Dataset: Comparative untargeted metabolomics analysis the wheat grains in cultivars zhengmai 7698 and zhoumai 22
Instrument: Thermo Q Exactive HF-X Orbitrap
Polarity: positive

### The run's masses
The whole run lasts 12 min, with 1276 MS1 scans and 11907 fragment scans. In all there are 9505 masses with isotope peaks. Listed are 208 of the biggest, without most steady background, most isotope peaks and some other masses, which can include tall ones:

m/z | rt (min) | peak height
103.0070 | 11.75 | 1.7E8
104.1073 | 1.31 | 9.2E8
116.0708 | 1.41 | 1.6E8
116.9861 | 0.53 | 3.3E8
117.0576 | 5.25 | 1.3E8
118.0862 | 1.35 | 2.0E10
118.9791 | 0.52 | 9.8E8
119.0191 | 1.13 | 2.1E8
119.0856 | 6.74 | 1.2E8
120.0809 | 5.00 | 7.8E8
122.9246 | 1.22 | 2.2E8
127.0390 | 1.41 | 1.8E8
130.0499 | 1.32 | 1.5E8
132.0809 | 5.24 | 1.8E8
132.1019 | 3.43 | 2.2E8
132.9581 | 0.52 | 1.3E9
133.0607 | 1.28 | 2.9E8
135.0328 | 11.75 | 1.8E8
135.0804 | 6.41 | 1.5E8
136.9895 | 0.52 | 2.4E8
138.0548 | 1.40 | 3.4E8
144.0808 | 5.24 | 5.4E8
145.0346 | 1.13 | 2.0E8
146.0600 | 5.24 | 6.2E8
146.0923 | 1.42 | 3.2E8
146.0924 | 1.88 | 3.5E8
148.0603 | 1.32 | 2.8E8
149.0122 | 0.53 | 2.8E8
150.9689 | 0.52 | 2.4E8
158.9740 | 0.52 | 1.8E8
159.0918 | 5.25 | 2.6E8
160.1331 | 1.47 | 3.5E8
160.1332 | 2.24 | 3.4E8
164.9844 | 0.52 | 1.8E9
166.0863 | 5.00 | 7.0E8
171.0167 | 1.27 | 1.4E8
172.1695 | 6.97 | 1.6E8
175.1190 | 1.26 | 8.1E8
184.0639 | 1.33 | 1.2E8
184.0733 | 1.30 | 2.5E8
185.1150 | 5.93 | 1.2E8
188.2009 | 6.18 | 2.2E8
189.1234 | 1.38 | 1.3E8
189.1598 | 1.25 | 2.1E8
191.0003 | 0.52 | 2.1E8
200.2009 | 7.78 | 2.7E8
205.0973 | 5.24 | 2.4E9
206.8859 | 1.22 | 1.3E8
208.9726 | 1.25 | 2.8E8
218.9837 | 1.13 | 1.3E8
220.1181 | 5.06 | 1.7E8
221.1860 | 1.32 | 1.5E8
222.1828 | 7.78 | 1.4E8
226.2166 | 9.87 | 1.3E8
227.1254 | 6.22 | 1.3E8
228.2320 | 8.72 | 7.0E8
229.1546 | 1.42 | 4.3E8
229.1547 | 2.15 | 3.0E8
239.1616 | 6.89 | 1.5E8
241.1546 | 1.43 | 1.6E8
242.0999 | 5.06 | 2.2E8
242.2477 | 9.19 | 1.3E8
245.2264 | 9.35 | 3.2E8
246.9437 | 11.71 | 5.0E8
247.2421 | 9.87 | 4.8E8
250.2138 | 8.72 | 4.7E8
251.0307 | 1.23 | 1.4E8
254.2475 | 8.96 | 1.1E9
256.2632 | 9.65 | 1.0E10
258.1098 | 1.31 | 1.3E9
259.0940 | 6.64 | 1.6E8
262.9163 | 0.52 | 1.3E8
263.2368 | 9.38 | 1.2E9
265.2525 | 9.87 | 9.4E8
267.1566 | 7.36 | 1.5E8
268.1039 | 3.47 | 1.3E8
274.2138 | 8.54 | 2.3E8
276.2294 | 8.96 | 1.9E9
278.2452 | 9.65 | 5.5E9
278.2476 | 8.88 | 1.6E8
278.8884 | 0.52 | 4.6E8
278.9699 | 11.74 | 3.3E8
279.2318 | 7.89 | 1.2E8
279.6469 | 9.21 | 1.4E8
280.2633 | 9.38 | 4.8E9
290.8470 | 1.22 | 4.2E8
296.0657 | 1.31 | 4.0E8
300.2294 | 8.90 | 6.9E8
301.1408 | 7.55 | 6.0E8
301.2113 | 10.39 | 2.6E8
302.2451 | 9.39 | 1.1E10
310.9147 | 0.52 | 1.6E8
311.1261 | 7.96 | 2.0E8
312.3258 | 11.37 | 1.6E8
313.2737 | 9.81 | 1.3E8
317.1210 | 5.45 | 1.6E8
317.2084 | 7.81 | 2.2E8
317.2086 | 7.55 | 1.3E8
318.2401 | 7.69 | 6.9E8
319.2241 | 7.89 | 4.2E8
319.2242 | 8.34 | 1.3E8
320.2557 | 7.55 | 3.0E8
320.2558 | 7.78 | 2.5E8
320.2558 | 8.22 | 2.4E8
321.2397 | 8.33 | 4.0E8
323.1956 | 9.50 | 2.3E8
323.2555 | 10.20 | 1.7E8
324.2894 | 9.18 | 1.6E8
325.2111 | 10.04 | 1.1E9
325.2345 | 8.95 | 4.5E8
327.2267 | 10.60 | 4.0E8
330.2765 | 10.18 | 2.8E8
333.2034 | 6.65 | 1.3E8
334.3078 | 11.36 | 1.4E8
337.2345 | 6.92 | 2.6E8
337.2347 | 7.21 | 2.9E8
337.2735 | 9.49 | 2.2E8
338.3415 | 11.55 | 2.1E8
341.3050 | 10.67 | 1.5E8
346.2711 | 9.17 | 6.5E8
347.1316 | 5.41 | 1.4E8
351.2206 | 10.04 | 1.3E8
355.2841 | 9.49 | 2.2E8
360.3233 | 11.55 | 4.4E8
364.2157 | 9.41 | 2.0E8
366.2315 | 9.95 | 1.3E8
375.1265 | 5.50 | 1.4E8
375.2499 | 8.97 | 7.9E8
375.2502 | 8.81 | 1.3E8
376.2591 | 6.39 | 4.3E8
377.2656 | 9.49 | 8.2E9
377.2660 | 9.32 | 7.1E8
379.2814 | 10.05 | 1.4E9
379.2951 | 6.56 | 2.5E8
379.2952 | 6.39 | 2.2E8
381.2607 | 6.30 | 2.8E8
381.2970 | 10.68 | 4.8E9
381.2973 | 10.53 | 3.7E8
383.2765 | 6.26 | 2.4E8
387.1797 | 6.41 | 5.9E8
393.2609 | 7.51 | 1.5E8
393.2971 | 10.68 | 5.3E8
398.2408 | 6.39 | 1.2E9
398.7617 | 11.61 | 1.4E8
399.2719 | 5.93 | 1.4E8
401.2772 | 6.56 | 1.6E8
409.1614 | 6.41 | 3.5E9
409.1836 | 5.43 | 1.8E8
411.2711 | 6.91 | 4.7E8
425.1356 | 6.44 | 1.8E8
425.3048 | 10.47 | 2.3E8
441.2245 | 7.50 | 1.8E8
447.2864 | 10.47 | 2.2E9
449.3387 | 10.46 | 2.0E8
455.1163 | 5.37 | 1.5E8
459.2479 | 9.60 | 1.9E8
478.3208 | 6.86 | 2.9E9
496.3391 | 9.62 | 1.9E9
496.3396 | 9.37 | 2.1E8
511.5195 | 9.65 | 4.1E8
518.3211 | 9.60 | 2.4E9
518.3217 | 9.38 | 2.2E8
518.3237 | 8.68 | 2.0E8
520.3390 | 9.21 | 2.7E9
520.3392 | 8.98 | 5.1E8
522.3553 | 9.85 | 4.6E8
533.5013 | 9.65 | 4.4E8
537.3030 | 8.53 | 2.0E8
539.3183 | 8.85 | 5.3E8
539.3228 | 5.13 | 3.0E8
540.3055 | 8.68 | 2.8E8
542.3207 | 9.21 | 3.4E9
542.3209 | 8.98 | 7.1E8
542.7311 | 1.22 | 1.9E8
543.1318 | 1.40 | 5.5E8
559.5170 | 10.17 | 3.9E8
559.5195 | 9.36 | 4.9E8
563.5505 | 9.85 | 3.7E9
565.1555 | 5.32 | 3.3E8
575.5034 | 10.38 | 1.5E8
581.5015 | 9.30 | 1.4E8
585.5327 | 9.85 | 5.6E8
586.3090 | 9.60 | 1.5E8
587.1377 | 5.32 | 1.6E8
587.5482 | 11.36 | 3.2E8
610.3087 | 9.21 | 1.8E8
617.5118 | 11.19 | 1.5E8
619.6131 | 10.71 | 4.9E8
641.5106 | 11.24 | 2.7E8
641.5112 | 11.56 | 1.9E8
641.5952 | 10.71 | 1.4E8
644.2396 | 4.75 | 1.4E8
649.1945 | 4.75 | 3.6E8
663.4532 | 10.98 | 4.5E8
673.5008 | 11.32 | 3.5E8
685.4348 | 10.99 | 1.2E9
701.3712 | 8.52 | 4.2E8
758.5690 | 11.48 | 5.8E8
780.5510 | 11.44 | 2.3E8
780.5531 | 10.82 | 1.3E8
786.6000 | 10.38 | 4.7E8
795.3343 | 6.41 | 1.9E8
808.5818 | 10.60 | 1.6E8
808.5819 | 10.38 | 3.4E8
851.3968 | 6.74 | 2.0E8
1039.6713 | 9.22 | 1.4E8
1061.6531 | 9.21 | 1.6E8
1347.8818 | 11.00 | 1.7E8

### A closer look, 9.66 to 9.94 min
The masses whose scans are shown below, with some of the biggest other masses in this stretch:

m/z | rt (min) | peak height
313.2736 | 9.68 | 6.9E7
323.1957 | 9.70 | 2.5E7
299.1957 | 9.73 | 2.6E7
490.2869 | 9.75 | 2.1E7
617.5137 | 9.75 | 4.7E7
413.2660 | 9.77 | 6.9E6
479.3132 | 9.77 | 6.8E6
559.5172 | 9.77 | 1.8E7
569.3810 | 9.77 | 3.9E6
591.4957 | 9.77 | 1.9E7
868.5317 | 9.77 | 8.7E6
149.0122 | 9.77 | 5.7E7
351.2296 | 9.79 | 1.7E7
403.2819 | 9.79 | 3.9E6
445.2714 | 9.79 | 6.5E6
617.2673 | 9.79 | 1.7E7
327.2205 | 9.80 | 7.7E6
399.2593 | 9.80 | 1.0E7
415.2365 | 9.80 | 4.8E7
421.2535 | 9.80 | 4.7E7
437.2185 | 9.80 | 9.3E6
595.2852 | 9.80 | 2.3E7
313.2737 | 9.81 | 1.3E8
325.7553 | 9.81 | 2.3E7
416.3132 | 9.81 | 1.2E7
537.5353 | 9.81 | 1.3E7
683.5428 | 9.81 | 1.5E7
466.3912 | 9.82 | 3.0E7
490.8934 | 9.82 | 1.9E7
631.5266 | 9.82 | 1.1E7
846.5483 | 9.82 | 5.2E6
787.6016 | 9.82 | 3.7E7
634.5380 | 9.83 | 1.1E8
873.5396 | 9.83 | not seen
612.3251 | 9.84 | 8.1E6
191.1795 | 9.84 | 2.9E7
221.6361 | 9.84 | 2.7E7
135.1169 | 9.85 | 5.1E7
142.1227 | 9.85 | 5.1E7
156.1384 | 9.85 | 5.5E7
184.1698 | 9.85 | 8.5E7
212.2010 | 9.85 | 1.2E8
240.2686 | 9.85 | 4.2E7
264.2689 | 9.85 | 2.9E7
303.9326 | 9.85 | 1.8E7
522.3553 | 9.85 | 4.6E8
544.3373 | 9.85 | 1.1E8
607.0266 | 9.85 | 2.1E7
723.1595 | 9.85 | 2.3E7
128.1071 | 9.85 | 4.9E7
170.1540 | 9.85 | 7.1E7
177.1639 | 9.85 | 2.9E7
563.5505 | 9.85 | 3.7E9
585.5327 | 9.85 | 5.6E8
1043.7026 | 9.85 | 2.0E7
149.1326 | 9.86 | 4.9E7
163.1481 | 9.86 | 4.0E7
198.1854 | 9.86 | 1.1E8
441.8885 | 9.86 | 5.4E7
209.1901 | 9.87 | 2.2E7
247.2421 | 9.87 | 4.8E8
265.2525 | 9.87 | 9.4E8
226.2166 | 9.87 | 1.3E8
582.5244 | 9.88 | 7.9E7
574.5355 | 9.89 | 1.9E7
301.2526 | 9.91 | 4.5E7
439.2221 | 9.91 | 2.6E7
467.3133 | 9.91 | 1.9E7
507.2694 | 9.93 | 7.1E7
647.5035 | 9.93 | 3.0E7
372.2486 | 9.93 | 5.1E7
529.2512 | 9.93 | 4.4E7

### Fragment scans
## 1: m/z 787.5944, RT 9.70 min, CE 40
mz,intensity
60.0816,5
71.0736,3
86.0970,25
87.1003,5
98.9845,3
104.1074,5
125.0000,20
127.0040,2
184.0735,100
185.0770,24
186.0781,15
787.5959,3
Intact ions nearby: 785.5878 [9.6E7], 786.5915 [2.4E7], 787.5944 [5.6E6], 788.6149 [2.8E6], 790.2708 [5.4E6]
By mass alone: 86.0970 C5H12N+, 60.0816 C3H10N+.

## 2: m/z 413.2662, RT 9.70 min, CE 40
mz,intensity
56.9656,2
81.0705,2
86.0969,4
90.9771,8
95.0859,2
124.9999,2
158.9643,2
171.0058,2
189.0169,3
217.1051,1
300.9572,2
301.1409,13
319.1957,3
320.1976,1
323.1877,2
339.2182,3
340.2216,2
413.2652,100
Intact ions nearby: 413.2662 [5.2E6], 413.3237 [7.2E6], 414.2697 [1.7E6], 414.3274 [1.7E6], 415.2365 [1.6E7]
By mass alone: 95.0859 C7H11+, 86.0969 C5H12N+, 81.0705 C6H9+. Possible markers: 86.0969 (leucine or isoleucine immonium). The spectrum may be mixed.

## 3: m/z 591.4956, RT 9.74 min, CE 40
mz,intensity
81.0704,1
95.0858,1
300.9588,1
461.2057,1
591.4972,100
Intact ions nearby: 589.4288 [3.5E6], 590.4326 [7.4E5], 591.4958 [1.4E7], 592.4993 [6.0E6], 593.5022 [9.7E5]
Ion formula probably C35H68NaO5+.

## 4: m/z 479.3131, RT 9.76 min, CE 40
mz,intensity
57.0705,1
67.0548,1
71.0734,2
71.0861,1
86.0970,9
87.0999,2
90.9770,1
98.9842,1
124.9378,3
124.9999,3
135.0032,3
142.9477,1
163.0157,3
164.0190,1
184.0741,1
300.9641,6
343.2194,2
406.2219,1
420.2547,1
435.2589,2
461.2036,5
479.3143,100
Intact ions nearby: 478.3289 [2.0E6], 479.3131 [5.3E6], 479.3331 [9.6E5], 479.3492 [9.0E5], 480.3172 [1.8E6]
By mass alone: 86.0970 C5H12N+, 71.0861 C5H11+, 67.0548 C5H7+, 57.0705 C4H9+.

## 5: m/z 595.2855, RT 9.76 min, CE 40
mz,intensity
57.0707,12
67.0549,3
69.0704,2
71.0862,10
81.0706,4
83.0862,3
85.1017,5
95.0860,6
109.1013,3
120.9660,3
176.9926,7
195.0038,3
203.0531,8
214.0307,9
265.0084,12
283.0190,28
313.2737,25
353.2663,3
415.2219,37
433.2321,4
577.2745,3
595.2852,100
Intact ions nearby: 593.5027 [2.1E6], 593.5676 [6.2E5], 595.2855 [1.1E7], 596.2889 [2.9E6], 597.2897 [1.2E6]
Probably LPI 16:0, C25H49O12P, as [M+Na]+.
Peak assignments: 57.0707 = C4H9+; 67.0549 = C5H7+; 69.0704 = C5H9+; 71.0862 = C5H11+; 81.0706 = C6H9+; 83.0862 = C6H11+; 85.1017 = C6H13+; 95.0860 = C7H11+; 109.1013 = C8H13+; 176.9926 = C3H7NaO5P+; 195.0038 = C3H9NaO6P+; 203.0531 = C6H12NaO6+; 265.0084 = C6H11NaO8P+; 283.0190 = C6H13NaO9P+; 313.2737 = C19H37O3+; 353.2663 = C19H38NaO4+; 415.2219 = C19H37NaO6P+; 433.2321 = C19H39NaO7P+; 577.2745 = C25H47NaO11P+; 595.2852 = C25H49NaO12P+ (precursor)

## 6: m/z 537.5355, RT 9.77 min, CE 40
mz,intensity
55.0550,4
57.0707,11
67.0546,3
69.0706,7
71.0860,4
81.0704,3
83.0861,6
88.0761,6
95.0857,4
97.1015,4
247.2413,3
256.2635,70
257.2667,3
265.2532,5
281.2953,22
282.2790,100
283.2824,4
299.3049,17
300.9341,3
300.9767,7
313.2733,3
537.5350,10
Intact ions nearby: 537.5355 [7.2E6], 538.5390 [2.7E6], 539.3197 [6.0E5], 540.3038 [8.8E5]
Ion C34H69N2O2+, likely [M+H]+ of C34H68N2O2; structure open.
Ranked candidates for C34H68N2O2 [M+H]+: N-[1-(hexadecanoylamino)ethyl]hexadecanamide, CCCCCCCCCCCCCCCC(=O)NC(C)NC(=O)CCCCCCCCCCCCCCC 0.17; 18-(hexadecanoylamino)octadecanamide, CCCCCCCCCCCCCCCC(=O)NCCCCCCCCCCCCCCCCCC(N)=O 0.05; something else 0.78
Peak assignments: 57.0707 = C4H9+; 69.0706 = C5H9+; 71.0860 = C5H11+; 83.0861 = C6H11+; 88.0761 = C4H10NO+; 97.1015 = C7H13+; 256.2635 = C16H34NO+; 265.2532 = C18H33O+; 281.2953 = C18H37N2+; 282.2790 = C18H36NO+; 537.5350 = C34H69N2O2+ (precursor)

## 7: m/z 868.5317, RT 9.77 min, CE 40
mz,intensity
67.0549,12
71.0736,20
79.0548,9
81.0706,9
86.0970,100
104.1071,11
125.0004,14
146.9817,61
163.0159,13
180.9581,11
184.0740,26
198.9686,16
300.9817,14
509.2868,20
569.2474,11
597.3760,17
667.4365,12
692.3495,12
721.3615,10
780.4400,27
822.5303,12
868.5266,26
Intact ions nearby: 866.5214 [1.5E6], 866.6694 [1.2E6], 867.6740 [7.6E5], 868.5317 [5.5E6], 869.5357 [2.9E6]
Tentatively the lipid PC 36:4;O4 (C44H80NO12P, [M+Na]+).
Peak assignments: 67.0549 = C5H7+; 79.0548 = C6H7+; 81.0706 = C6H9+; 86.0970 = C5H12N+; 104.1071 = C5H14NO+; 146.9817 = C2H5NaO4P+; 667.4365 = C37H64O8P+; 822.5303 = C43H78NNaO10P+; 868.5266 = C44H80NNaO12P+ (precursor)

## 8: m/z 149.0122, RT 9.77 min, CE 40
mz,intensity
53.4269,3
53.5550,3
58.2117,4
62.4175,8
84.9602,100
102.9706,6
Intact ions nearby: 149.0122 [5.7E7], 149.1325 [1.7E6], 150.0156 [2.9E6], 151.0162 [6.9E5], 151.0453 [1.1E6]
Probably not a sample metabolite as such: calcium adduct ion, CaC3H9O4+.

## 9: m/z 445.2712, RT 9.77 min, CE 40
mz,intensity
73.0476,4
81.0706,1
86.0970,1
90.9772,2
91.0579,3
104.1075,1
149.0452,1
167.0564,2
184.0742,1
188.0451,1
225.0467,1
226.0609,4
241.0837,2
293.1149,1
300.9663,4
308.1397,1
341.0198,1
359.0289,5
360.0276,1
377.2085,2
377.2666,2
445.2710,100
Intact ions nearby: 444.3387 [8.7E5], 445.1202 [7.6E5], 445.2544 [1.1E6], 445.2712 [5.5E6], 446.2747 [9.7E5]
Losses from the precursor: C5H8 to 377.2085. By mass alone: 104.1075 C5H14NO+, 86.0970 C5H12N+, 81.0706 C6H9+.

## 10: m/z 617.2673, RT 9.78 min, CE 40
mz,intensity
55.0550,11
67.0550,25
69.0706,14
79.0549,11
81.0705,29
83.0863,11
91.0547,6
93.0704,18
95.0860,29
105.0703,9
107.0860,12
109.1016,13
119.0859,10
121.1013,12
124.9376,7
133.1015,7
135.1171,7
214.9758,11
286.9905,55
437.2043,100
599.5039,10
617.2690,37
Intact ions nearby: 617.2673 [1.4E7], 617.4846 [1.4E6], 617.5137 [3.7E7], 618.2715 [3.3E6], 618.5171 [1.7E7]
Appears at about the same time as scan 5, and together they fit one molecule, C25H49O12P, as [M+Na]+ there and [M+2Na-H]+ here. From this scan alone: Losses from the precursor: C6H12O6 to 437.2043. By mass alone: 135.1171 C10H15+, 133.1015 C10H13+, 121.1013 C9H13+, 119.0859 C9H11+, 109.1016 C8H13+, 107.0860 C8H11+, 105.0703 C8H9+, 95.0860 C7H11+, 93.0704 C7H9+, 91.0547 C7H7+, 83.0863 C6H11+, 81.0705 C6H9+, 79.0549 C6H7+, 69.0706 C5H9+, 67.0550 C5H7+, 55.0550 C4H7+. Tentative formulas, best first: C29H42N2NaO11+, score 0.09. The spectrum may be mixed.

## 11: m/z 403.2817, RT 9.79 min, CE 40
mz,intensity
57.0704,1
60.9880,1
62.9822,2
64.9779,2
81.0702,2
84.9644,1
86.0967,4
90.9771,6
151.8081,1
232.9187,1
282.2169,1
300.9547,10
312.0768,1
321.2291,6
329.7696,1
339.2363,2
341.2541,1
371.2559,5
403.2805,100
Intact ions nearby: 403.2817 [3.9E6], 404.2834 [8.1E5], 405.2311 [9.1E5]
Losses from the precursor: CH4O to 371.2559. By mass alone: 86.0967 C5H12N+, 81.0702 C6H9+, 57.0704 C4H9+. Possible markers: 86.0967 (leucine or isoleucine immonium).

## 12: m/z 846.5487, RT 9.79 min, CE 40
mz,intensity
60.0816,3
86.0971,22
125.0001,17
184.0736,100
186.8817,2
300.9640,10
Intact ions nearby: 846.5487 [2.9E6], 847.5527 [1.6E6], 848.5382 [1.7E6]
Tentatively the lipid PC 36:4;O4 (C44H80NO12P, [M+H]+).
Peak assignments: 86.0971 = C5H12N+; 125.0001 = C2H6O4P+; 184.0736 = C5H15NO4P+

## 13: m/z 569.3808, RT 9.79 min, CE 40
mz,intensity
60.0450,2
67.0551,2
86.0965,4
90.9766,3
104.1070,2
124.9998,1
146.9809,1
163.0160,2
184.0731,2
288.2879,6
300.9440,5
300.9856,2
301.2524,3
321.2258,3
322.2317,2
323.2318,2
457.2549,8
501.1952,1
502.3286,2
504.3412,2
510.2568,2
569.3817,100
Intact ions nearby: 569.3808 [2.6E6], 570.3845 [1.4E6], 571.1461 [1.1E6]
By mass alone: 104.1070 C5H14NO+, 86.0965 C5H12N+, 67.0551 C5H7+, 60.0450 C2H6NO+. Possible markers: 104.1070 (choline).

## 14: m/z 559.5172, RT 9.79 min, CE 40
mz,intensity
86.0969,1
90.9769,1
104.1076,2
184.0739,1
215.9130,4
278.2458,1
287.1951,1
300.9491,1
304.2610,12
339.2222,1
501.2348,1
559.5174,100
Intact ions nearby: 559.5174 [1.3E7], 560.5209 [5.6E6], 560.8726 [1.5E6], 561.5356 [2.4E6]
Comes out with scan 6, and together they fit one molecule, C34H68N2O2, as [M+H]+ there and [M+Na]+ here. So this ion is probably C34H68N2NaO2+.
Ranked candidates for C34H68N2O2 [M+Na]+: N-[1-(hexadecanoylamino)ethyl]hexadecanamide, CCCCCCCCCCCCCCCC(=O)NC(C)NC(=O)CCCCCCCCCCCCCCC 0.48; something else 0.52
Peak assignments: 86.0969 = C5H12N+; 104.1076 = C5H14NO+; 278.2458 = C16H33NNaO+; 304.2610 = C18H35NNaO+; 559.5174 = C34H68N2NaO2+ (precursor)

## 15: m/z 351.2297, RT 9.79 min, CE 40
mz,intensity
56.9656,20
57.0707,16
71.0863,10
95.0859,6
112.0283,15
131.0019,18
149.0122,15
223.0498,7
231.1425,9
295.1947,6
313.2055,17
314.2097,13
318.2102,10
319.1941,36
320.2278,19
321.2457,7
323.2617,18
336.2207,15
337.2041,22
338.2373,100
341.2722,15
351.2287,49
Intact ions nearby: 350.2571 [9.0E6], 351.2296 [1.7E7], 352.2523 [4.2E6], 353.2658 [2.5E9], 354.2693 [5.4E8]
Composition C19H36KO3+; not identified further. Another ion of the same compound would help confirm this. Much of the strong signal is not assigned to this ion.

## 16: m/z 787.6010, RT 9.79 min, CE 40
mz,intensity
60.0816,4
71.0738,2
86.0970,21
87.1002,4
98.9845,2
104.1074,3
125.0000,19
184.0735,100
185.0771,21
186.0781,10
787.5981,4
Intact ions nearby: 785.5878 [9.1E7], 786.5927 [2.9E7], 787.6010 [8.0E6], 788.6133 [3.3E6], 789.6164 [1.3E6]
Ion formula probably C44H85NO8P+. The selected precursor is its M+1 isotope peak.

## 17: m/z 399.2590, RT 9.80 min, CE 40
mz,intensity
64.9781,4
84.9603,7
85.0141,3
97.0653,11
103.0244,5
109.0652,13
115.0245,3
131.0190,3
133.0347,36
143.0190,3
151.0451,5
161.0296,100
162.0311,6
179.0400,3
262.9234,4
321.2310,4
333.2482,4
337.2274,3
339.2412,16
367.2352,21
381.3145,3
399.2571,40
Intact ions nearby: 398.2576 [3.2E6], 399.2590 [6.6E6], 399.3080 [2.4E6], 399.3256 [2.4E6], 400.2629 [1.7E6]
By mass alone: 109.0652 C7H9O+, 97.0653 C6H9O+.

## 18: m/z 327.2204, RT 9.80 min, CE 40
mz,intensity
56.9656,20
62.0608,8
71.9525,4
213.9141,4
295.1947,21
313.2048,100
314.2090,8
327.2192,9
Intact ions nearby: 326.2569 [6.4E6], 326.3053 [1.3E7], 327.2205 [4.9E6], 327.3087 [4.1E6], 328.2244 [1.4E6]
By mass alone: 62.0608 C2H8NO+. The spectrum may be mixed.

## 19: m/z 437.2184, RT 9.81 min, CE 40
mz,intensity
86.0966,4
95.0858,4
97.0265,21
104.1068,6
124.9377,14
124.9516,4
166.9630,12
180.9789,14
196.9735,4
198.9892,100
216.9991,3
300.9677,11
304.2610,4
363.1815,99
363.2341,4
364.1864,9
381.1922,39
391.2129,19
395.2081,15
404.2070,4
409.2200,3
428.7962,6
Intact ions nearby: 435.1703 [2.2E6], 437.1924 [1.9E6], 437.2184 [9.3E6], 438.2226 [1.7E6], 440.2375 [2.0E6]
Losses from the precursor: C2H2O to 395.2081, CH2O2 to 391.2129. By mass alone: 104.1068 C5H14NO+.

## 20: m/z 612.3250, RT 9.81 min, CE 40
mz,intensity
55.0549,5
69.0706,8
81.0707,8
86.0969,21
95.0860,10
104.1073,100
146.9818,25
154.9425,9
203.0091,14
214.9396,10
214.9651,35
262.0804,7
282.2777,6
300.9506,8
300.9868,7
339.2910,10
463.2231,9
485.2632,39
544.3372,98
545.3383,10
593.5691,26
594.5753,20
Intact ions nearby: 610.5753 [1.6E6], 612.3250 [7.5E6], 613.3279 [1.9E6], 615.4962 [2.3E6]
By mass alone: 104.1073 C5H14NO+, 95.0860 C7H11+, 86.0969 C5H12N+, 81.0707 C6H9+, 69.0706 C5H9+, 55.0549 C4H7+. Possible markers: 104.1073 (choline), 86.0969 (leucine or isoleucine immonium).

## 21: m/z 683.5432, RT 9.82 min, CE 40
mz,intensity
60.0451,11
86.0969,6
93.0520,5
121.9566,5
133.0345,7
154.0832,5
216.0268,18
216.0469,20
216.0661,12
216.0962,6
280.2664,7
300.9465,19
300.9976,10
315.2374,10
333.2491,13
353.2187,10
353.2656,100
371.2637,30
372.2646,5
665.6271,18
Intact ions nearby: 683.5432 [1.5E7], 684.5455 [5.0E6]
Ion formula probably C38H76NaO8+. A better scan would help confirm this.

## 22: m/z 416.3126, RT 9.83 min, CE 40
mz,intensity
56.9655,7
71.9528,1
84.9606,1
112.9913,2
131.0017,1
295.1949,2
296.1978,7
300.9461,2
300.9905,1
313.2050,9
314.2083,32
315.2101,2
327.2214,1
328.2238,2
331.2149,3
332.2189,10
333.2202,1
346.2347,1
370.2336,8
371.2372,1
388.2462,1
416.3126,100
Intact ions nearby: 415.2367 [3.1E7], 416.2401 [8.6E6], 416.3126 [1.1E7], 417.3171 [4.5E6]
No annotation.

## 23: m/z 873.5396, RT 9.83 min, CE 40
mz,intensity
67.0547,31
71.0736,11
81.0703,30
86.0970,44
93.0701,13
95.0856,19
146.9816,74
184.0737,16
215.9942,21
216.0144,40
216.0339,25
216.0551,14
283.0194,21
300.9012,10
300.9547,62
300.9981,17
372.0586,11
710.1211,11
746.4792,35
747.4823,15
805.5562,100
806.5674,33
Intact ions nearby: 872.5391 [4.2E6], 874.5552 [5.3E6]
By mass alone: 95.0856 C7H11+, 93.0701 C7H9+, 86.0970 C5H12N+, 81.0703 C6H9+, 67.0547 C5H7+.

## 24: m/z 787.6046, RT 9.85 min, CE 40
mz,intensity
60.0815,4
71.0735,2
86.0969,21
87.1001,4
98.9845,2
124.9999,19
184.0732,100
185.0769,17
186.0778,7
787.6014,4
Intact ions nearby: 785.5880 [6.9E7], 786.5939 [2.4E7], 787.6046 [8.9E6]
Ion formula probably C44H85NO8P+. Likely class: Glycerophospholipids. The selected precursor is its M+1 isotope peak.

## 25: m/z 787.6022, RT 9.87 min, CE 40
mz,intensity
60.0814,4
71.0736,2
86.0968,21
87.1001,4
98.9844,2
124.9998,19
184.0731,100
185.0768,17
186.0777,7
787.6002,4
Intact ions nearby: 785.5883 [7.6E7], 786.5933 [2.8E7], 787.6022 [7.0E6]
Ion formula probably C44H85NO8P+. The selected precursor is its M+1 isotope peak.

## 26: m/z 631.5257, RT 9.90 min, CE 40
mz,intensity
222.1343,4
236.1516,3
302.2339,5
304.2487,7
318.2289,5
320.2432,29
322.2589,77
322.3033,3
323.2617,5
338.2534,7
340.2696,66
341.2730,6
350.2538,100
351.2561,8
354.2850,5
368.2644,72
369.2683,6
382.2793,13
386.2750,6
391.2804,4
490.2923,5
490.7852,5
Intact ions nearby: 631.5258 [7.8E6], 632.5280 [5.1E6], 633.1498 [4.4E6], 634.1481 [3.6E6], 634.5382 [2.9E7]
Tentative formulas, best first: C35H71N2O7+, score 0.46.

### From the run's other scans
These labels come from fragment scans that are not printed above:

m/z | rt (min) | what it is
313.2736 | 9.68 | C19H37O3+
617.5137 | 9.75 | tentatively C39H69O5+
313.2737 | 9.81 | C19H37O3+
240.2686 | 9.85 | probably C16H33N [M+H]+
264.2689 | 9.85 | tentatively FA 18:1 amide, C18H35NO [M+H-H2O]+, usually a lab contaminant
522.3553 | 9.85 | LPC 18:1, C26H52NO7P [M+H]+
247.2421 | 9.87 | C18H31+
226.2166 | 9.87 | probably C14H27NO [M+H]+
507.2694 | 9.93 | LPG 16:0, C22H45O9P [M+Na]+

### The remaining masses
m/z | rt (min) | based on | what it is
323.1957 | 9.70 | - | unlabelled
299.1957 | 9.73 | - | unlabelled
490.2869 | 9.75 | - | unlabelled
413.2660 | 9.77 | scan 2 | unlabelled
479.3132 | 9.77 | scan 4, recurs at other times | unlabelled (perhaps background, or a peak's tail)
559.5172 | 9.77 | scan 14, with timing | probably [M+Na]+ of the molecule that gives 537.5353 (C34H68N2O2)
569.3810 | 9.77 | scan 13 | unlabelled
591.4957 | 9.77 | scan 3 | tentatively C35H68NaO5+
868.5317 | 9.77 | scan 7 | tentatively PC 36:4;O4, C44H80NO12P [M+Na]+
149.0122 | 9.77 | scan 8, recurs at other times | probably a calcium adduct ion (perhaps background, or a peak's tail)
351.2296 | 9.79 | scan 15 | probably C19H36KO3+ (the spectrum may be mixed)
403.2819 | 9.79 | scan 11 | unlabelled
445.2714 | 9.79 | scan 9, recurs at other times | unlabelled (perhaps background, or a peak's tail)
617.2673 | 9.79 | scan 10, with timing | probably [M+2Na-H]+ of the molecule that gives 595.2852 (likely LPI 16:0)
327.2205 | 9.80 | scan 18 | unlabelled
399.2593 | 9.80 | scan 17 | unlabelled
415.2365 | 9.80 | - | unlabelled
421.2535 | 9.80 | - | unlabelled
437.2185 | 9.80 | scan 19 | unlabelled
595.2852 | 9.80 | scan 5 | likely LPI 16:0, C25H49O12P [M+Na]+
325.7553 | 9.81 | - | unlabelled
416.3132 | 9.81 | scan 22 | unlabelled
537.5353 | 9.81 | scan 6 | probably C34H68N2O2 [M+H]+
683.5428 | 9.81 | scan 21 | tentatively C38H76NaO8+
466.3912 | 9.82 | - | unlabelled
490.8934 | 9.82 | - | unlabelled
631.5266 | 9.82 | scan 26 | unlabelled
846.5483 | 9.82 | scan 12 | tentatively PC 36:4;O4, C44H80NO12P [M+H]+
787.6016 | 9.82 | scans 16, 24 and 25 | perhaps an isotope peak of C44H85NO8P+
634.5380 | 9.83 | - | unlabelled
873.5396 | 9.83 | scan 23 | unlabelled
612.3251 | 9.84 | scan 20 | unlabelled
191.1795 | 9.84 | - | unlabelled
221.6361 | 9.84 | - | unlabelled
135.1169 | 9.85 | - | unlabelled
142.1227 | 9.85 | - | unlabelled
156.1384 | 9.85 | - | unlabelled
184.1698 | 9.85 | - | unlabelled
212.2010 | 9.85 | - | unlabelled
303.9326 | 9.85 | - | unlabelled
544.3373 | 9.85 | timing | probably [M+Na]+ of the molecule that gives 522.3553 (LPC 18:1)
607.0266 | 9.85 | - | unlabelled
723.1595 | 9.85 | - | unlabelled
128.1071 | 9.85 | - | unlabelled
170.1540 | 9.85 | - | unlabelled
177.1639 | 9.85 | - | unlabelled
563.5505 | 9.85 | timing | probably [2M+H]+ of the molecule that gives 264.2689 (tentatively FA 18:1 amide), usually a lab contaminant
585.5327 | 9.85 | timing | probably [2M+Na]+ of the molecule that gives 264.2689 (tentatively FA 18:1 amide), usually a lab contaminant
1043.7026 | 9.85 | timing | probably [2M+H]+ of the molecule that gives 522.3553 (LPC 18:1)
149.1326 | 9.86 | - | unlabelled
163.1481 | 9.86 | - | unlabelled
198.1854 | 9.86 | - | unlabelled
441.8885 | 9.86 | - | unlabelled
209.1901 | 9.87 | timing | probably [M+H-NH3]+ of the molecule that gives 226.2166 (C14H27NO)
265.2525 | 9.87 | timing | probably [M+H-NH3]+ of the molecule that gives 264.2689 (tentatively FA 18:1 amide), usually a lab contaminant
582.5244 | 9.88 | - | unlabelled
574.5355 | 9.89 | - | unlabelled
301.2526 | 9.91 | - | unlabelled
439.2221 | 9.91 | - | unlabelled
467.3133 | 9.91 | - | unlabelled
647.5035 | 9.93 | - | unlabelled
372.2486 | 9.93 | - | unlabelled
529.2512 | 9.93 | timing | probably [M+2Na-H]+ of the molecule that gives 507.2694 (LPG 16:0)

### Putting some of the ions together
- At 9.80 min, 2 masses probably come from one molecule, likely LPI 16:0 (C25H49O12P): 595.2852 [M+Na]+ and 617.2673 [M+2Na-H]+.
- At 9.81 min, 2 masses probably come from one molecule, C34H68N2O2: 537.5353 [M+H]+ and 559.5172 [M+Na]+.
- At 9.85 min, 3 masses probably come from one molecule, LPC 18:1 (C26H52NO7P): 522.3553 [M+H]+, 544.3373 [M+Na]+ and 1043.7026 [2M+H]+.
- At 9.85 min, 4 masses probably come from one molecule, tentatively FA 18:1 amide (C18H35NO), usually a lab contaminant: 264.2689 [M+H-H2O]+, 563.5505 [2M+H]+, 585.5327 [2M+Na]+ and 265.2525 [M+H-NH3]+.
- At 9.87 min, 2 masses probably come from one molecule, C14H27NO: 226.2166 [M+H]+ and 209.1901 [M+H-NH3]+.
- At 9.93 min, 2 masses probably come from one molecule, LPG 16:0 (C22H45O9P): 507.2694 [M+Na]+ and 529.2512 [M+2Na-H]+.